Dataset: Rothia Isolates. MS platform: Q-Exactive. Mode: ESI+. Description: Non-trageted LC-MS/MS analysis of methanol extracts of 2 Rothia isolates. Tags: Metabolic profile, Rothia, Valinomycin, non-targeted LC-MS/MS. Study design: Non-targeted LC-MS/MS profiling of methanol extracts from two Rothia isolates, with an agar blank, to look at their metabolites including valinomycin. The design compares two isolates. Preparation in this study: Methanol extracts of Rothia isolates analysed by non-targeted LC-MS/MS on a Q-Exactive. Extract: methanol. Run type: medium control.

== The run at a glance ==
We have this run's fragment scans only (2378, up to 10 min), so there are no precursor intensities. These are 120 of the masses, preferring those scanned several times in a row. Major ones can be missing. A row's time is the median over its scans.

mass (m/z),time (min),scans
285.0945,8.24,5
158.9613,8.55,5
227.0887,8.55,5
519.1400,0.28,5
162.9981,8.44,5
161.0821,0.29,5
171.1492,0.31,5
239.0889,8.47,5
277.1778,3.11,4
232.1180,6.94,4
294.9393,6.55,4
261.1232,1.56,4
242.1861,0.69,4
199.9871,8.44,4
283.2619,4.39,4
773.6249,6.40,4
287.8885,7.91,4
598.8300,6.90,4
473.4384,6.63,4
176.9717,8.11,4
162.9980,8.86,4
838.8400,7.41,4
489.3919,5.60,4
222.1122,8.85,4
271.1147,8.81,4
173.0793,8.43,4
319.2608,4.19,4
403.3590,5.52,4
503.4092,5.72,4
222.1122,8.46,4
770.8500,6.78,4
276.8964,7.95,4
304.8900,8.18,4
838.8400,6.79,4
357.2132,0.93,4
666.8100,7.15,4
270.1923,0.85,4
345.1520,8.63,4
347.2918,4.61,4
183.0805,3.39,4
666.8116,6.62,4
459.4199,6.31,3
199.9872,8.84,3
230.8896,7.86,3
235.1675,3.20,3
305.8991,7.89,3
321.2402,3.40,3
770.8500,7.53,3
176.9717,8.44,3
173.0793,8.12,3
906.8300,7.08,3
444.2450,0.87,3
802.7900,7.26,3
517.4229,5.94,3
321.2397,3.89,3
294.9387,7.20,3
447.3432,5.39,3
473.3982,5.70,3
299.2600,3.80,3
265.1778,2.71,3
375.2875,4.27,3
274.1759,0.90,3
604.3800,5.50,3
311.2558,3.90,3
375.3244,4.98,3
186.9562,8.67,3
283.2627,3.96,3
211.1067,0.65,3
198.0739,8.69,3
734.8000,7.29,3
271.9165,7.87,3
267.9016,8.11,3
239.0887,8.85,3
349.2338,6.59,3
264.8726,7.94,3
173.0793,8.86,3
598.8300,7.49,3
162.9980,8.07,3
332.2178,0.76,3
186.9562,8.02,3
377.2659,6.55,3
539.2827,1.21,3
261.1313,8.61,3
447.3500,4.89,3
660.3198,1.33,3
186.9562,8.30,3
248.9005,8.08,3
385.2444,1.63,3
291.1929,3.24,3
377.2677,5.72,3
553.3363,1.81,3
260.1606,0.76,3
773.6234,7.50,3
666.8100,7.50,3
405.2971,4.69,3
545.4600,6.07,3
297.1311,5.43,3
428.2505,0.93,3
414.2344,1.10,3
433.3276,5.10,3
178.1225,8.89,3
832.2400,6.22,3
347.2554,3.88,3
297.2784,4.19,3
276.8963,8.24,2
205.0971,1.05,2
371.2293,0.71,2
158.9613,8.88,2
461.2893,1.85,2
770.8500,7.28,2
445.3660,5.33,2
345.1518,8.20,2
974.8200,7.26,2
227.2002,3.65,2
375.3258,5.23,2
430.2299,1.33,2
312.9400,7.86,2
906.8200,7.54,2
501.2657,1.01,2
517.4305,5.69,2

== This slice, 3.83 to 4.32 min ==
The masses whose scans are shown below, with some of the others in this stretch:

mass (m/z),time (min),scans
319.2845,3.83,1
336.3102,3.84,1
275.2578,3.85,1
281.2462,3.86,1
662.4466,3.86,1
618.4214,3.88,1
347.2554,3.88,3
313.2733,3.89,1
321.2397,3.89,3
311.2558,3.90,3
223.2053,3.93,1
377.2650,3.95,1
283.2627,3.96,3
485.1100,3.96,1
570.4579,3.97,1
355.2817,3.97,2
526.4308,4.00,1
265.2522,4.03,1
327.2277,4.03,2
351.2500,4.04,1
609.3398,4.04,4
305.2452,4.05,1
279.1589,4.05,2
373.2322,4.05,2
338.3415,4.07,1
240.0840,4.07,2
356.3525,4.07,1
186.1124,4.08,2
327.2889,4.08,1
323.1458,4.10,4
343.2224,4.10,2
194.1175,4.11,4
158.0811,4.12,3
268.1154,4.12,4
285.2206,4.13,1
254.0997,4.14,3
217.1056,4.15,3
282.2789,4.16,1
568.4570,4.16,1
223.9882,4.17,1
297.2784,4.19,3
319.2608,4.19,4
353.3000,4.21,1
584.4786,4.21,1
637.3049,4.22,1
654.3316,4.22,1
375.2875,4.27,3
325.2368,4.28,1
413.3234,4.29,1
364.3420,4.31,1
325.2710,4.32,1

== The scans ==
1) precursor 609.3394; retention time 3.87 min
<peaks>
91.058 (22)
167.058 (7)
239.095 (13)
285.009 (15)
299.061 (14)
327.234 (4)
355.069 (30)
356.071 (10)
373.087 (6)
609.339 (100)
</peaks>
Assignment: Reads as siloxane background ion. Confidence 0.95.

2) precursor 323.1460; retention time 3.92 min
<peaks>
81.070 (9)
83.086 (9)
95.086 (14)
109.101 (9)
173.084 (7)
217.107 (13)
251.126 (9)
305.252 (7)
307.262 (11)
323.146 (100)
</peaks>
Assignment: Fragments with one fitting formula: 109.101 C8H13+, 95.086 C7H11+, 83.086 C6H11+, 81.070 C6H9+.

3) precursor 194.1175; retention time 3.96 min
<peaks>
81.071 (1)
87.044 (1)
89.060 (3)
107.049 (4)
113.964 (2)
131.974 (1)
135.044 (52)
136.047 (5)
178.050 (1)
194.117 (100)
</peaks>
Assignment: The ion is C11H16NO2+. Confidence 0.99.
Fragment ions: 107.049: C7H7O+ loss of C4H9NO; 135.044: C8H7O2+ loss of C3H9N; 194.117: C11H16NO2+ precursor

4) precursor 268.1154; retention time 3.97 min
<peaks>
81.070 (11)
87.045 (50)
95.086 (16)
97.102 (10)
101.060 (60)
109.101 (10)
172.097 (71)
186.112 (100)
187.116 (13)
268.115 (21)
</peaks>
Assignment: Fragments with one fitting formula: 172.097 C8H14NO3+, 109.101 C8H13+, 101.060 C5H9O2+, 97.102 C7H13+, 95.086 C7H11+, 87.045 C4H7O2+. Formula candidates: C11H19NNaO5+ 0.10.

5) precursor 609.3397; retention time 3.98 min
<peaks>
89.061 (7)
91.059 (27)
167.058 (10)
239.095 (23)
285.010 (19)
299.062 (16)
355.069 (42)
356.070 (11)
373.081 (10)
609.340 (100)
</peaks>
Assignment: Reads as siloxane background ion. Confidence 0.95.

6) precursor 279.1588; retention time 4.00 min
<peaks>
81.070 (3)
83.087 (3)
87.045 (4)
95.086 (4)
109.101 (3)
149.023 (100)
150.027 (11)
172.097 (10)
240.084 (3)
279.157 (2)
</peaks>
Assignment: C16H23O4+; most likely C16H22O4 as [M+H]+. No structure assigned. Confidence 0.74.
Possible structures for C16H22O4 [M+H]+ (probability): Dibutyl phthalate, CCCCOC(=O)c1ccccc1C(=O)OCCCC 26%; Diisobutyl phthalate, CC(C)COC(=O)c1ccccc1C(=O)OCC(C)C 3%; other 71%
Fragment ions: 95.086: C7H11+ loss of C9H12O4; 149.023: C8H5O3+ loss of C8H18O; 279.157: C16H23O4+ precursor

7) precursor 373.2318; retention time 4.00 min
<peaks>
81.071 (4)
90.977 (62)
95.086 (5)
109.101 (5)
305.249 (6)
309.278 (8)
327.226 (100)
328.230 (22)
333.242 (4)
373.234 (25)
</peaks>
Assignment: Neutral losses: CH2O2 to 327.226. Fragments with one fitting formula: 109.101 C8H13+.

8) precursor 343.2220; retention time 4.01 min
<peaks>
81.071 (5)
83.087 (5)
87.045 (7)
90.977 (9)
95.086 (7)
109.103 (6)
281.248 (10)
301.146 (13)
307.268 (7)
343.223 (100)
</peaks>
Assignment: Fragments with one fitting formula: 95.086 C7H11+.

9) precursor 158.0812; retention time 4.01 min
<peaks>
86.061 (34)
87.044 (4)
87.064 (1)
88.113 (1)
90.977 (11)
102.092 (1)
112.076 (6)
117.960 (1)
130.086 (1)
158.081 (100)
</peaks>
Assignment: The ion is C7H12NO3+. Confidence 1.00.
Fragment ions: 86.061: C4H8NO+ loss of C3H4O2; 87.044: C4H7O2+ loss of C3H5NO; 112.076: C6H10NO+ loss of CH2O2; 158.081: C7H12NO3+ precursor

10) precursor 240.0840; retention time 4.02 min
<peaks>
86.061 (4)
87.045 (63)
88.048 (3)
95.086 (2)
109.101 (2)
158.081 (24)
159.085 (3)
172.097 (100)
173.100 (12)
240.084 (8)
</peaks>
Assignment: Fragments with one fitting formula: 172.097 C8H14NO3+, 158.081 C7H12NO3+, 87.045 C4H7O2+. Formula candidates: C9H15NNaO5+ 0.24.

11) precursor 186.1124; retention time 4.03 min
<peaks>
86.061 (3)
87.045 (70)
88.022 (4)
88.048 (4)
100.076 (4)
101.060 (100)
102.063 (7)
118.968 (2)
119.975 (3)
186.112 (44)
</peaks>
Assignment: The ion is C9H16NO3+. Confidence 0.99.
Fragment ions: 87.045: C4H7O2+ loss of C5H9NO; 101.060: C5H9O2+ loss of C4H7NO; 186.112: C9H16NO3+ precursor

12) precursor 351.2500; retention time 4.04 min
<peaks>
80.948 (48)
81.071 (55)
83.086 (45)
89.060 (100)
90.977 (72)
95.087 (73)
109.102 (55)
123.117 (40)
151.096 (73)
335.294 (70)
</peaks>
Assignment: Fragments with one fitting formula: 151.096 C6H15O4+, 123.117 C9H15+, 109.102 C8H13+, 89.060 C4H9O2+. Possible markers: 89.060 (polyethylene glycol unit).

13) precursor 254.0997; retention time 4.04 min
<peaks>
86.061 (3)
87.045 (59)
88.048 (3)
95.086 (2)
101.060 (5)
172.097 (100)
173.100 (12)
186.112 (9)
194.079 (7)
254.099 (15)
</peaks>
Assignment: [M+Na]+ of C10H17NO5; best candidate, uncertain: 2-[acetyl(2-acetyloxyethyl)amino]ethyl acetate, CC(=O)OCCN(CCOC(C)=O)C(C)=O. Confidence 0.65.
Possible structures for C10H17NO5 [M+Na]+ (probability): 2-[acetyl(2-acetyloxyethyl)amino]ethyl acetate, CC(=O)OCCN(CCOC(C)=O)C(C)=O 65%; other 35%
Fragment ions: 87.045: C4H7O2+ loss of C6H10NNaO3; 101.060: C5H9O2+ loss of C5H8NNaO3; 172.097: C8H14NO3+ loss of C2H3NaO2; 186.112: C9H16NO3+ loss of CHNaO2; 194.079: C8H13NNaO3+ loss of C2H4O2; 254.099: C10H17NNaO5+ precursor

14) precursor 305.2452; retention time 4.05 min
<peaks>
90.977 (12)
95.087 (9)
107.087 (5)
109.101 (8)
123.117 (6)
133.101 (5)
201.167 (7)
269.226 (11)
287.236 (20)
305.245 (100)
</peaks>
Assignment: Ion formula probably C18H34NaO2+. This ion alone may not settle the call.

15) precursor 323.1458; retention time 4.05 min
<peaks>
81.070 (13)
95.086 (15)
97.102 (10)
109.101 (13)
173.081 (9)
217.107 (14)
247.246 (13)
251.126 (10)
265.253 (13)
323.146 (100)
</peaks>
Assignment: Fragments with one fitting formula: 173.081 C8H13O4+, 109.101 C8H13+, 97.102 C7H13+, 95.086 C7H11+, 81.070 C6H9+.

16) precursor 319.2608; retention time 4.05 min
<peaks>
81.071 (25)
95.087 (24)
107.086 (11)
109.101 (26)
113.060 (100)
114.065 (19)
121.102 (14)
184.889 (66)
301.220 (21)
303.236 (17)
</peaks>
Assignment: Fragments with one fitting formula: 113.060 C6H9O2+, 109.101 C8H13+.

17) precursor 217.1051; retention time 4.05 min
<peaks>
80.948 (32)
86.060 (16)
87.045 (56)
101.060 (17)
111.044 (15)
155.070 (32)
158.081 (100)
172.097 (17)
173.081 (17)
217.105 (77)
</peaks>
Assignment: Fragments with one fitting formula: 173.081 C8H13O4+, 172.097 C8H14NO3+, 158.081 C7H12NO3+, 155.070 C8H11O3+, 86.060 C4H8NO+.

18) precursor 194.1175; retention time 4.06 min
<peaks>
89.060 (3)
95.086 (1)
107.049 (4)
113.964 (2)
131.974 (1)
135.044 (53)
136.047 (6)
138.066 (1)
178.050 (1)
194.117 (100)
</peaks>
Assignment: The ion is C11H16NO2+. Confidence 0.99.
Fragment ions: 107.049: C7H7O+ loss of C4H9NO; 135.044: C8H7O2+ loss of C3H9N; 194.117: C11H16NO2+ precursor

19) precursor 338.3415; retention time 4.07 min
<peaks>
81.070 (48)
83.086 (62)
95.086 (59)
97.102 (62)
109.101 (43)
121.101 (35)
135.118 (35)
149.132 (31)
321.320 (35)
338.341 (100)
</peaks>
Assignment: The ion is C22H44NO+. Confidence 1.00.
Fragment ions: 81.070: C6H9+; 83.086: C6H11+; 95.086: C7H11+; 97.102: C7H13+; 109.101: C8H13+; 121.101: C9H13+; 149.132: C11H17+; 338.341: C22H44NO+ precursor

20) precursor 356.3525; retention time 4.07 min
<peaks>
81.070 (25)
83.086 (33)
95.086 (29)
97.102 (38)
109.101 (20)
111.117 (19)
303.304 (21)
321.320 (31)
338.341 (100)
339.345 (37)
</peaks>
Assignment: C22H46NO2+; most likely C22H45NO2 as [M+H]+. No structure assigned. Confidence 0.88.
Fragment ions: 81.070: C6H9+; 83.086: C6H11+; 95.086: C7H11+; 97.102: C7H13+; 109.101: C8H13+; 111.117: C8H15+; 303.304: C22H39+ loss of 2 H2O + NH3; 338.341: C22H44NO+ loss of H2O

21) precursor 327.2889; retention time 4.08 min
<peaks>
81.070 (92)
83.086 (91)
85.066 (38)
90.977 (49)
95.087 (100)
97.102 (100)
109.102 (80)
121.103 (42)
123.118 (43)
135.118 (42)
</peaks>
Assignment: Fragments with one fitting formula: 109.102 C8H13+, 97.102 C7H13+, 83.086 C6H11+, 81.070 C6H9+.

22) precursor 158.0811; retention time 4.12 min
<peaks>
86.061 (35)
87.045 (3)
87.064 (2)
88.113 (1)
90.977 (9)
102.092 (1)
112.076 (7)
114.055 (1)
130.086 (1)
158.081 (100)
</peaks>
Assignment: The ion is C7H12NO3+. Confidence 1.00.
Fragment ions: 86.061: C4H8NO+ loss of C3H4O2; 87.045: C4H7O2+ loss of C3H5NO; 112.076: C6H10NO+ loss of CH2O2; 158.081: C7H12NO3+ precursor

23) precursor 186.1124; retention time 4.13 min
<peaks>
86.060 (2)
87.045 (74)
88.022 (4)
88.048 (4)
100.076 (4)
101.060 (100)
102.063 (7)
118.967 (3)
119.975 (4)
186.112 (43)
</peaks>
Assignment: The ion is C9H16NO3+. Confidence 0.99.
Fragment ions: 87.045: C4H7O2+ loss of C5H9NO; 100.076: C5H10NO+ loss of C4H6O2; 101.060: C5H9O2+ loss of C4H7NO; 186.112: C9H16NO3+ precursor

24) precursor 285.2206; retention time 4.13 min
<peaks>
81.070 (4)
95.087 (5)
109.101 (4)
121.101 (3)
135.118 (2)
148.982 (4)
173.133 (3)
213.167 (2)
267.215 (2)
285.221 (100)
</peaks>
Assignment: Fragments with one fitting formula: 173.133 C13H17+, 121.101 C9H13+, 109.101 C8H13+, 81.070 C6H9+.

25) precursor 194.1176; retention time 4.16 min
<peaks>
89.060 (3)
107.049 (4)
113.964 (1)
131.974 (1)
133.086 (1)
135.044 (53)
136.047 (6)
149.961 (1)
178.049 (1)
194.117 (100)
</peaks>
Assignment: The ion is C11H16NO2+. Confidence 0.99.
Fragment ions: 107.049: C7H7O+ loss of C4H9NO; 135.044: C8H7O2+ loss of C3H9N; 194.117: C11H16NO2+ precursor

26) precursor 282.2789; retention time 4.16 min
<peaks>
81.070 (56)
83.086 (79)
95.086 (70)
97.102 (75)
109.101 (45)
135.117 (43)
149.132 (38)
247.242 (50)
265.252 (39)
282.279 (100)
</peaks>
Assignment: A weak lead: FA 18:1 amide, C18H35NO, [M+H]+. Confidence 0.52.
Fragment ions: 81.070: C6H9+; 83.086: C6H11+ loss of C12H25NO; 95.086: C7H11+ loss of C11H25NO; 97.102: C7H13+ loss of C11H23NO; 109.101: C8H13+ loss of C10H23NO; 135.117: C10H15+; 149.132: C11H17+; 247.242: C18H31+ loss of H2O + NH3; 265.252: C18H33O+ loss of NH3; 282.279: C18H36NO+ precursor

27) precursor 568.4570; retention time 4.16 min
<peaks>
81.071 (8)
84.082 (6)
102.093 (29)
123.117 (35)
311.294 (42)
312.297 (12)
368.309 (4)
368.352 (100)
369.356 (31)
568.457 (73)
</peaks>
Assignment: C33H62NO6+; most likely C33H61NO6 as [M+H]+. No structure assigned. A better scan would help confirm this. Confidence 0.91.
Possible structures for C33H61NO6 [M+H]+ (probability): CCCCCCCCCCCCCCCCCC(=O)OCCN1C(C)(C)CC(OC(=O)CCC(=O)O)CC1(C)C (in silico) 20%; other 80%
Fragment ions: 123.117: C9H15+; 311.294: C20H39O2+; 368.352: C23H46NO2+; 568.457: C33H62NO6+ precursor

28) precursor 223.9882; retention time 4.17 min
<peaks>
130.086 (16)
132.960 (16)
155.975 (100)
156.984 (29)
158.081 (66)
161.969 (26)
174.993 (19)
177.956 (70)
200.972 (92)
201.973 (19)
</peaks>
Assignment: Reads as inorganic or metal-containing ion. Confidence 0.80.

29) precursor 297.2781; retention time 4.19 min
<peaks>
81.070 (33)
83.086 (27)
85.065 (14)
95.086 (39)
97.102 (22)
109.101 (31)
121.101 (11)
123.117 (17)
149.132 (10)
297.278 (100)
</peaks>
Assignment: C19H37O2+; most likely C19H36O2 as [M+H]+. No structure assigned. Confidence 0.80.
Fragment ions: 81.070: C6H9+; 83.086: C6H11+; 85.065: C5H9O+; 95.086: C7H11+; 97.102: C7H13+; 109.101: C8H13+ loss of C11H24O2; 121.101: C9H13+; 123.117: C9H15+ loss of C10H22O2; 149.132: C11H17+; 297.278: C19H37O2+ precursor

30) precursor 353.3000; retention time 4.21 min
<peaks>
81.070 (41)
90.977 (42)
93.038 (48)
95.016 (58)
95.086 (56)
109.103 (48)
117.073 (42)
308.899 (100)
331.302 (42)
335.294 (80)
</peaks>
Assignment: Fragments with one fitting formula: 95.086 C7H11+, 81.070 C6H9+.

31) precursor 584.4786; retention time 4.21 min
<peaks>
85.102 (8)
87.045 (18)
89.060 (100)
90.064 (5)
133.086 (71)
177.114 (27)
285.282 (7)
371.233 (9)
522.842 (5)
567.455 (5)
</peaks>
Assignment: Fragments with one fitting formula: 133.086 C6H13O3+, 89.060 C4H9O2+. Possible markers: 133.086 (polyethylene glycol unit), 89.060 (polyethylene glycol unit).

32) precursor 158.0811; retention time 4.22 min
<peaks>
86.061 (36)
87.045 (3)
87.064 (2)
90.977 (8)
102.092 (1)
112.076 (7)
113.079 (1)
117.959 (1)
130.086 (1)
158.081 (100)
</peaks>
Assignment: The ion is C7H12NO3+. Confidence 1.00.
Fragment ions: 86.061: C4H8NO+ loss of C3H4O2; 87.045: C4H7O2+ loss of C3H5NO; 112.076: C6H10NO+ loss of CH2O2; 158.081: C7H12NO3+ precursor

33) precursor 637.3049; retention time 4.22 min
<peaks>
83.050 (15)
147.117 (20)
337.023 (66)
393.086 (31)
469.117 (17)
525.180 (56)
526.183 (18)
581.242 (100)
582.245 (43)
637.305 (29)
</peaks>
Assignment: Ion formula probably C33H51O8P2+. Confidence 0.58.
Possible structures for C33H50O8P2 [M+H]+ (probability): CC(C)(C)c1ccc(OP2(=O)OCC3(CO2)COP(=O)(Oc2ccc(C(C)(C)C)cc2C(C)(C)C)OC3)c(C(C)(C)C)c1 47%; other 53%
Fragment ions: 83.050: C5H7O+; 147.117: C11H15+; 337.023: C11H15O8P2+; 393.086: C15H23O8P2+; 469.117: C21H27O8P2+ loss of C12H24; 525.180: C25H35O8P2+ loss of C8H16; 581.242: C29H43O8P2+ loss of C4H8; 637.305: C33H51O8P2+ precursor

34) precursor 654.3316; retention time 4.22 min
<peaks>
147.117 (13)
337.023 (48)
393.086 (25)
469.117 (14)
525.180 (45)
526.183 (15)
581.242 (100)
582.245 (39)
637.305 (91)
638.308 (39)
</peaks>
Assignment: [M+NH4]+ of C33H50O8P2; best candidate, uncertain: CC(C)(C)c1ccc(OP2(=O)OCC3(CO2)COP(=O)(Oc2ccc(C(C)(C)C)cc2C(C)(C)C)OC3)c(C(C)(C)C)c1. Confidence 0.64.
Possible structures for C33H50O8P2 [M+NH4]+ (probability): CC(C)(C)c1ccc(OP2(=O)OCC3(CO2)COP(=O)(Oc2ccc(C(C)(C)C)cc2C(C)(C)C)OC3)c(C(C)(C)C)c1 64%; other 36%
Fragment ions: 147.117: C11H15+; 337.023: C11H15O8P2+; 393.086: C15H23O8P2+; 469.117: C21H27O8P2+ loss of C12H27N; 525.180: C25H35O8P2+ loss of C8H19N; 581.242: C29H43O8P2+ loss of C4H11N; 637.305: C33H51O8P2+ loss of NH3

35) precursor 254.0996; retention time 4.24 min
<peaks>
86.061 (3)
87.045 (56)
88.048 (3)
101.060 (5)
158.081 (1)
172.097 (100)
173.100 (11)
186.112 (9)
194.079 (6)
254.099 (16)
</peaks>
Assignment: [M+Na]+ of C10H17NO5; best candidate, uncertain: 2-[acetyl(2-acetyloxyethyl)amino]ethyl acetate, CC(=O)OCCN(CCOC(C)=O)C(C)=O. Confidence 0.65. Likely class: Carboxylic acids and derivatives.
Possible structures for C10H17NO5 [M+Na]+ (probability): 2-[acetyl(2-acetyloxyethyl)amino]ethyl acetate, CC(=O)OCCN(CCOC(C)=O)C(C)=O 65%; other 35%
Fragment ions: 87.045: C4H7O2+ loss of C6H10NNaO3; 101.060: C5H9O2+ loss of C5H8NNaO3; 172.097: C8H14NO3+ loss of C2H3NaO2; 186.112: C9H16NO3+ loss of CHNaO2; 194.079: C8H13NNaO3+ loss of C2H4O2; 254.099: C10H17NNaO5+ precursor

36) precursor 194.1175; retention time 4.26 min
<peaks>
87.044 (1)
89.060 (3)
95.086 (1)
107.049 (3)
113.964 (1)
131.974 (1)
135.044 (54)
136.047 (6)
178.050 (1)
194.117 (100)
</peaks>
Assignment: The ion is C11H16NO2+. Confidence 0.99.
Fragment ions: 107.049: C7H7O+ loss of C4H9NO; 135.044: C8H7O2+ loss of C3H9N; 194.117: C11H16NO2+ precursor

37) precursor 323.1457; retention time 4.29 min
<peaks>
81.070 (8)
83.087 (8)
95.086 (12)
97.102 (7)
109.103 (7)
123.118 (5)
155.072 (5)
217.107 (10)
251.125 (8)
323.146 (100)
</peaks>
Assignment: Fragments with one fitting formula: 97.102 C7H13+, 95.086 C7H11+, 81.070 C6H9+.

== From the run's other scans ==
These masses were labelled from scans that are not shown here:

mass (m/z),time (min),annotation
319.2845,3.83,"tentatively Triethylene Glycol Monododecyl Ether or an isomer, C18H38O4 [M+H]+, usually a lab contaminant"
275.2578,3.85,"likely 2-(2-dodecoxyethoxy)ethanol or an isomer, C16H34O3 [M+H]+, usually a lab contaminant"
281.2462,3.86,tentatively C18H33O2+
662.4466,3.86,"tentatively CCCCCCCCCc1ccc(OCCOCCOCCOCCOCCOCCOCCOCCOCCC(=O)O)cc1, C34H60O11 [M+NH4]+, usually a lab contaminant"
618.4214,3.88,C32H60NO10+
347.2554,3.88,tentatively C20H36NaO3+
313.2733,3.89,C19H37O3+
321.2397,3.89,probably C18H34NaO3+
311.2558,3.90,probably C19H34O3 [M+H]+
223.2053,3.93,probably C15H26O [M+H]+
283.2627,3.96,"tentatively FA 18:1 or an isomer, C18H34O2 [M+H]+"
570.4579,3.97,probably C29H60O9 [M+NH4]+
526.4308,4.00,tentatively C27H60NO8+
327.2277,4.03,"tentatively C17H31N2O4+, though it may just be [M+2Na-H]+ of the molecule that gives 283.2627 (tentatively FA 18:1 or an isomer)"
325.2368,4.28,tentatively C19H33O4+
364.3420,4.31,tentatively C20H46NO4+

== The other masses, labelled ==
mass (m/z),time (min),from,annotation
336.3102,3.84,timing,"probably [M+NH4]+ of the molecule that gives 319.2845 (tentatively Triethylene Glycol Monododecyl Ether or an isomer), usually a lab contaminant"
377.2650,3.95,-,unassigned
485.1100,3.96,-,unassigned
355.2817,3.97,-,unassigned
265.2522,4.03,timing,probably [M+H-H2O]+ of the molecule that gives 283.2627 (tentatively FA 18:1 or an isomer)
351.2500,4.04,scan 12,unassigned
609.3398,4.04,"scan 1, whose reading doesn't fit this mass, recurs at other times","unassigned (perhaps background, or a peak's tail)"
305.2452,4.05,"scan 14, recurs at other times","tentatively C18H34NaO2+ (perhaps background, or a peak's tail)"
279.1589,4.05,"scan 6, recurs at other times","probably C16H22O4 [M+H]+ (perhaps background, or a peak's tail)"
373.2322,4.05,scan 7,unassigned
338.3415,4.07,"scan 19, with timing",probably [M+H-H2O]+ of the molecule that gives 356.3525 (C22H45NO2)
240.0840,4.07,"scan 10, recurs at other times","unassigned (perhaps background, or a peak's tail)"
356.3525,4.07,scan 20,probably C22H45NO2 [M+H]+
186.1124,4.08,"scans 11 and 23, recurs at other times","C9H16NO3+ (perhaps background, or a peak's tail)"
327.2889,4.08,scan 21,unassigned
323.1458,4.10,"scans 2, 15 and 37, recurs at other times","unassigned (perhaps background, or a peak's tail)"
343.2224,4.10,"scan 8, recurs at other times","unassigned (perhaps background, or a peak's tail)"
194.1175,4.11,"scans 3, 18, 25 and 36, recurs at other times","C11H16NO2+ (perhaps background, or a peak's tail)"
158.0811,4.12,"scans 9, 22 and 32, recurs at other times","C7H12NO3+ (perhaps background, or a peak's tail)"
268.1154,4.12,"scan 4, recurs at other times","unassigned (perhaps background, or a peak's tail)"
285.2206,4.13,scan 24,unassigned
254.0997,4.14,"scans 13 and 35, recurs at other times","tentatively 2-[acetyl(2-acetyloxyethyl)amino]ethyl acetate, C10H17NO5 [M+Na]+, usually a lab contaminant (perhaps background, or a peak's tail)"
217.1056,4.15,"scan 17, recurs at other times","unassigned (perhaps background, or a peak's tail)"
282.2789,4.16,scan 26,"tentatively FA 18:1 amide, C18H35NO [M+H]+, usually a lab contaminant"
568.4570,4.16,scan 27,probably C33H61NO6 [M+H]+
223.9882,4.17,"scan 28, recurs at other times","probably an inorganic or metal-containing ion (perhaps background, or a peak's tail)"
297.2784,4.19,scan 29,probably C19H36O2 [M+H]+
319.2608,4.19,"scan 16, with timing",probably [M+Na]+ of the molecule that gives 297.2784 (C19H36O2)
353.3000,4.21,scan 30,unassigned
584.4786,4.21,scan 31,unassigned
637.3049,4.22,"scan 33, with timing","probably [M+H]+ of the molecule that gives 654.3316 (C33H50O8P2), usually a lab contaminant"
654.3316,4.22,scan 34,"tentatively CC(C)(C)c1ccc(OP2(=O)OCC3(CO2)COP(=O)(Oc2ccc(C(C)(C)C)cc2C(C)(C)C)OC3)c(C(C)(C)C)c1, C33H50O8P2 [M+NH4]+, usually a lab contaminant"
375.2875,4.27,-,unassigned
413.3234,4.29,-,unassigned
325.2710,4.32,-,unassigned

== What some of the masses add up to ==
- At 3.83 min, 2 masses probably come from one molecule, tentatively Triethylene Glycol Monododecyl Ether or an isomer (C18H38O4), usually a lab contaminant: 319.2845 [M+H]+ and 336.3102 [M+NH4]+.
- At 3.96 min, 2 masses probably come from one molecule, tentatively FA 18:1 or an isomer (C18H34O2): 283.2627 [M+H]+ and 265.2522 [M+H-H2O]+.
- At 4.07 min, 2 masses probably come from one molecule, C22H45NO2: 356.3525 [M+H]+ and 338.3415 [M+H-H2O]+.
- At 4.19 min, 2 masses probably come from one molecule, C19H36O2: 297.2784 [M+H]+ and 319.2608 [M+Na]+.
- At 4.22 min, 2 masses probably come from one molecule, tentatively CC(C)(C)c1ccc(OP2(=O)OCC3(CO2)COP(=O)(Oc2ccc(C(C)(C)C)cc2C(C)(C)C)OC3)c(C(C)(C)C)c1 (C33H50O8P2), usually a lab contaminant: 654.3316 [M+NH4]+ and 637.3049 [M+H]+.